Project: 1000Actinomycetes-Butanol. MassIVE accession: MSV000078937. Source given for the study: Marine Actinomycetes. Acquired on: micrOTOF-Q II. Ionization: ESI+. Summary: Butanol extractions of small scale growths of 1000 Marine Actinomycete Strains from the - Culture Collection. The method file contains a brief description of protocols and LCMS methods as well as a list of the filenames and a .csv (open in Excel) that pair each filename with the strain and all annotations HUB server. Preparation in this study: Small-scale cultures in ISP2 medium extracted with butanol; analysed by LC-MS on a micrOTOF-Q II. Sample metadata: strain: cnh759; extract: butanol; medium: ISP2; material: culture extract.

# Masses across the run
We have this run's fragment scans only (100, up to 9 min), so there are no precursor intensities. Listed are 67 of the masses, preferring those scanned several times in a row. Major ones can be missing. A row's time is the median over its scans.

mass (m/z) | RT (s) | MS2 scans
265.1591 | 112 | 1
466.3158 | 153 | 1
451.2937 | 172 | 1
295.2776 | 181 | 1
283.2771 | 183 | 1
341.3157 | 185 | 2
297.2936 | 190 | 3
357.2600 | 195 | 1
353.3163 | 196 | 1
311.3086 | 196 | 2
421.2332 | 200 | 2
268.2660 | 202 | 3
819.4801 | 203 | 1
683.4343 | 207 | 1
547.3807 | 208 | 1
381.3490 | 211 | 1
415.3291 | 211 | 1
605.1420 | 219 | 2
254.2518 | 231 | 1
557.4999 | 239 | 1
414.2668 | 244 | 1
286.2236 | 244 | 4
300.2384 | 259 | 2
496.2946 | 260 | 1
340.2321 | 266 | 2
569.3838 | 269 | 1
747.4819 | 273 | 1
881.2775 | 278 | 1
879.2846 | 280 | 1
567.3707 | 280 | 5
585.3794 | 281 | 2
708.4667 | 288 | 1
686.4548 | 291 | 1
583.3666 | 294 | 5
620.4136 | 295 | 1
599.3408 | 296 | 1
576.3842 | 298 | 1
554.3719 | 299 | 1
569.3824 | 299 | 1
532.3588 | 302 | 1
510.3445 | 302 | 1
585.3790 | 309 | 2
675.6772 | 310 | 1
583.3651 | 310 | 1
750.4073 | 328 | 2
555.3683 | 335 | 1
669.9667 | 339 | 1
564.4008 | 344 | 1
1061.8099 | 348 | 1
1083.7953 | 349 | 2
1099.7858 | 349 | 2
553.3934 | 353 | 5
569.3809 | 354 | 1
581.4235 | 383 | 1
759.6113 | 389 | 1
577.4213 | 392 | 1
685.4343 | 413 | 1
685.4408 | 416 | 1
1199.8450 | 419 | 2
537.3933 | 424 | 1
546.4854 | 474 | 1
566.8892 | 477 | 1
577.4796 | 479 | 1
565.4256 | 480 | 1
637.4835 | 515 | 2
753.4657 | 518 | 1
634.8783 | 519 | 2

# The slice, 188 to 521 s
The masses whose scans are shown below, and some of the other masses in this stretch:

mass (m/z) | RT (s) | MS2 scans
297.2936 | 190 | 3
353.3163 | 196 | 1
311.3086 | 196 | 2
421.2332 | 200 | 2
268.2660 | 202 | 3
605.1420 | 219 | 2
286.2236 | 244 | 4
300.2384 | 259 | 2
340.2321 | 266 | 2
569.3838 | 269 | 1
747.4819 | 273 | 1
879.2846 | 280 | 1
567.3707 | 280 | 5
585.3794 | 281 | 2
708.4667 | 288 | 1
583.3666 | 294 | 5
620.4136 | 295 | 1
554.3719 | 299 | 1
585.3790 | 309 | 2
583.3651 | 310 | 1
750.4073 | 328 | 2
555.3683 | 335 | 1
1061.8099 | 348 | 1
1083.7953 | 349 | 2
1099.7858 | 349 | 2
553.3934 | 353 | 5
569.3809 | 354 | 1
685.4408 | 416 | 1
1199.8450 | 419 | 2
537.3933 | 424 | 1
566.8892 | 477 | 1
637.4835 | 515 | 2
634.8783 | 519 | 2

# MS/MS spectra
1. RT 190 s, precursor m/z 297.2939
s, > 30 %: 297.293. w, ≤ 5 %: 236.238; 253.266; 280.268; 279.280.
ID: C18H37N2O+; most likely C18H36N2O as [M+H]+. No structure assigned. Estimated probability 0.70.
Assigned peaks:
m/z 236.238 C16H30N+ (C2H7NO lost)
m/z 253.266 C16H33N2+ (C2H4O lost)
m/z 279.280 C18H35N2+ (H2O lost)
m/z 297.293 C18H37N2O+ (precursor)

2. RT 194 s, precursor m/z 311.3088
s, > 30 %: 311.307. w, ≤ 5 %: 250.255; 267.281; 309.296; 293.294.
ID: Best ion formula, uncertain: C19H39N2O+. Estimated probability 0.64.
Assigned peaks:
m/z 250.255 C17H32N+ (C2H7NO lost)
m/z 267.281 C17H35N2+ (C2H4O lost)
m/z 293.294 C19H37N2+ (H2O lost)
m/z 311.307 C19H39N2O+ (precursor)

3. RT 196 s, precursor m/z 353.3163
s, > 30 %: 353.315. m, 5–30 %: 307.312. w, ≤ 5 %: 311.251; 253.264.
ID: Best ion formula, uncertain: C21H41N2O2+. Estimated probability 0.54.
Assigned peaks:
m/z 253.264 C16H33N2+ (C5H8O2 lost)
m/z 307.312 C20H39N2+ (CH2O2 lost)
m/z 353.315 C21H41N2O2+ (precursor)

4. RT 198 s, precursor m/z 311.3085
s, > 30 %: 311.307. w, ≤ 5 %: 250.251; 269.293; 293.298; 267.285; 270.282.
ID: Best ion formula, uncertain: C19H39N2O+.

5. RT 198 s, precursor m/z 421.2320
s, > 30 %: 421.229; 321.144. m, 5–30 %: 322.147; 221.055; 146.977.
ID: [M+Na]+ of C18H39O7P; best candidate, uncertain: Tri(butoxyethyl)phosphate, CCCCOCCOP(=O)(OCCOCCCC)OCCOCCCC. Estimated probability 0.68. Likely class: Organic phosphoric acids and derivatives.
Possible structures for C18H39O7P [M+Na]+ (probability):
Tri(butoxyethyl)phosphate, CCCCOCCOP(=O)(OCCOCCCC)OCCOCCCC 0.74
tris(5-methoxypentyl) phosphate, COCCCCCOP(=O)(OCCCCCOC)OCCCCCOC 0.03
something else 0.23
Assigned peaks:
m/z 321.144 C12H27NaO6P+ (C6H12O lost)
m/z 421.229 C18H39NaO7P+ (precursor)

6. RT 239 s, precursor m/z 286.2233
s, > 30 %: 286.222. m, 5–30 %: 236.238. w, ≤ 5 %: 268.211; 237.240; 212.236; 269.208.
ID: Neutral losses: H2O to 268.211. Candidate ion formulas, none certain: C16H32NOS+ 0.53. The first would be C16H31NOS as [M+H]+. Under C16H32NOS+: peaks explained: 268.211 C16H30NS+, 236.238 C16H30N+, 212.236 C14H30N+. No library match.

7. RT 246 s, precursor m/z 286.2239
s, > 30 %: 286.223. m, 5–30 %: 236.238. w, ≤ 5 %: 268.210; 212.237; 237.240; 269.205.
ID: Neutral losses: H2O to 268.210. Candidate ion formulas, none certain: C16H32NOS+ 0.43. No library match.

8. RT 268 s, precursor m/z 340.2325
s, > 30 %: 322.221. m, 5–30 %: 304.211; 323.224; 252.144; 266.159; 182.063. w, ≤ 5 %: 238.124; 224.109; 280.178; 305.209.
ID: Neutral losses: H2O to 322.221, 2 H2O to 304.211. Candidate ion formulas, none certain: C15H34NO7+ 0.60; C19H34NO2S+ 0.39. The first would be C15H33NO7 as [M+H]+. Under C15H34NO7+: assigned ions: 322.221 C15H32NO6+, 304.211 C15H30NO5+, 266.159 C11H24NO6+, 252.144 C10H22NO6+. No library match.

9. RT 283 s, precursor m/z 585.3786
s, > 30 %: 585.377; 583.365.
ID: Candidate ion formulas, none certain: C28H58O10P+ 0.21; C35H53O7+ 0.09. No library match.

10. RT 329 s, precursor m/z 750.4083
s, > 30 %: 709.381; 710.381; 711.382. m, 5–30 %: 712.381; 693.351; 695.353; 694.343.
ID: Candidate ion formulas, none certain: C32H65NO16P+ 0.10. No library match.

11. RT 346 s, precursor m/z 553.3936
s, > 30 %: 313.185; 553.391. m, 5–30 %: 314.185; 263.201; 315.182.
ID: C30H58NaO5S+; most likely C30H58O5S as [M+Na]+. No structure assigned. Estimated probability 0.71.
Possible structures for C30H58O5S [M+Na]+ (probability):
Didodecyl 3,3'-sulphinylbispropionate, CCCCCCCCCCCCOC(=O)CC[S+]([O-])CCC(=O)OCCCCCCCCCCCC 0.37
something else 0.63
Assigned peaks:
m/z 313.185 C17H29O3S+
m/z 553.391 C30H58NaO5S+ (precursor)

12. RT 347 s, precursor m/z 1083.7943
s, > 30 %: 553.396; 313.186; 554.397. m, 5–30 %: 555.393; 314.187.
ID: Elutes with scan 11, and together they fit one molecule, C30H58O5S, as [M+Na]+ there and [2M+Na]+ here. The ion is then C60H116NaO10S2+.

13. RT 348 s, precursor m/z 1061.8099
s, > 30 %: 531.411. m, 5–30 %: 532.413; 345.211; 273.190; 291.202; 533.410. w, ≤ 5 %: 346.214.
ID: Best ion formula, uncertain: C60H117O10S2+. Much of the strong signal is not assigned to this ion.

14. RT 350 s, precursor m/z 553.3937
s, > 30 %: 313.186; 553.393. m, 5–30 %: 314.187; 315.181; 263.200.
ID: C30H58NaO5S+; most likely C30H58O5S as [M+Na]+. No structure assigned. Estimated probability 0.71.
Possible structures for C30H58O5S [M+Na]+ (probability):
Didodecyl 3,3'-sulphinylbispropionate, CCCCCCCCCCCCOC(=O)CC[S+]([O-])CCC(=O)OCCCCCCCCCCCC 0.37
something else 0.63
Assigned peaks:
m/z 313.186 C17H29O3S+
m/z 553.393 C30H58NaO5S+ (precursor)

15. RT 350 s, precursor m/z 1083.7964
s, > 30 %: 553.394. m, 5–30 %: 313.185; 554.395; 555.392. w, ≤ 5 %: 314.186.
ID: Comes out with scan 11, and together they fit one molecule, C30H58O5S, as [M+Na]+ there and [2M+Na]+ here. The ion is then C60H116NaO10S2+.

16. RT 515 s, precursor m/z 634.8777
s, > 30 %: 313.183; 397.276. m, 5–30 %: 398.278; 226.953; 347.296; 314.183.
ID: Likely salt cluster ion. This scan alone may not settle the call. Estimated probability 0.78.

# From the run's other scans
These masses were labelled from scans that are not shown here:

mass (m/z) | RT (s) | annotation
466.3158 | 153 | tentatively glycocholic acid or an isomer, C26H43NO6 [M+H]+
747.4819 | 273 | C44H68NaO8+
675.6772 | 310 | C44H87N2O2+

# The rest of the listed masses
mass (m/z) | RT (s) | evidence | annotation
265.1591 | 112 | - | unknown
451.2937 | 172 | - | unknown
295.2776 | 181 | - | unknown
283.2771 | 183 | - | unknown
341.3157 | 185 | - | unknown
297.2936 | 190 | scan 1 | probably C18H36N2O [M+H]+
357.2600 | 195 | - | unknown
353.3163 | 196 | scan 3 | tentatively C21H41N2O2+
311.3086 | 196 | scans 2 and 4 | tentatively C19H39N2O+
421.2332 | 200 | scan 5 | tentatively Tri(butoxyethyl)phosphate, C18H39O7P [M+Na]+, usually a lab contaminant
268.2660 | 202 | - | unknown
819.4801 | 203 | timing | probably [2M+Na]+ of the molecule that gives 421.2332 (tentatively Tri(butoxyethyl)phosphate), usually a lab contaminant
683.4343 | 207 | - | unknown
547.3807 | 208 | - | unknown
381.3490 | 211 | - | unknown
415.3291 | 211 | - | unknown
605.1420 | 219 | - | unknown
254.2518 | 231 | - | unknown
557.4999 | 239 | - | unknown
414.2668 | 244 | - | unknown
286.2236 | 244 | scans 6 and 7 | unknown
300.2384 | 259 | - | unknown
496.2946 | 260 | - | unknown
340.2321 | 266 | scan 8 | unknown
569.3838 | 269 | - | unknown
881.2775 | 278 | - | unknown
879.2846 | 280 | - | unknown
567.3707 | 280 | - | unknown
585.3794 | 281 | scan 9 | unknown
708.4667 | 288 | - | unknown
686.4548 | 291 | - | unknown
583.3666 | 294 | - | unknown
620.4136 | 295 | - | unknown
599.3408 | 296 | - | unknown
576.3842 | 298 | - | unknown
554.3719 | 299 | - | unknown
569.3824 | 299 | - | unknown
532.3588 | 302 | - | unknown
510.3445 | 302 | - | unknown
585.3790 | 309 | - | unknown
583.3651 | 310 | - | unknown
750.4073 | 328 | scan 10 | unknown
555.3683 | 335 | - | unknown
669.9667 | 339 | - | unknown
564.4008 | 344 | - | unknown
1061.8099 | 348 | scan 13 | tentatively C60H117O10S2+ (the spectrum may be mixed)
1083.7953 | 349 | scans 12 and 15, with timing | probably [2M+Na]+ of the molecule that gives 553.3934 (C30H58O5S)
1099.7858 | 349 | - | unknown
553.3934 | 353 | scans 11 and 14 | probably C30H58O5S [M+Na]+
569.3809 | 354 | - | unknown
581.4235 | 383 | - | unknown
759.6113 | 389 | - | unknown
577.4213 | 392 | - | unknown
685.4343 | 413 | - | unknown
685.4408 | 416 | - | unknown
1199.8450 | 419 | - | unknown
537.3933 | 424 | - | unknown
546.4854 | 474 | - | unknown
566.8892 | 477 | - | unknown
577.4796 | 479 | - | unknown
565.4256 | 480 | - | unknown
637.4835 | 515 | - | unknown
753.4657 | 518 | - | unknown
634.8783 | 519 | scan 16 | probably a salt cluster ion

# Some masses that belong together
- At 200 s, 2 masses probably come from one molecule, tentatively Tri(butoxyethyl)phosphate (C18H39O7P), usually a lab contaminant: 421.2332 [M+Na]+ and 819.4801 [2M+Na]+.
- At 353 s, 2 masses probably come from one molecule, C30H58O5S: 553.3934 [M+Na]+ and 1083.7953 [2M+Na]+.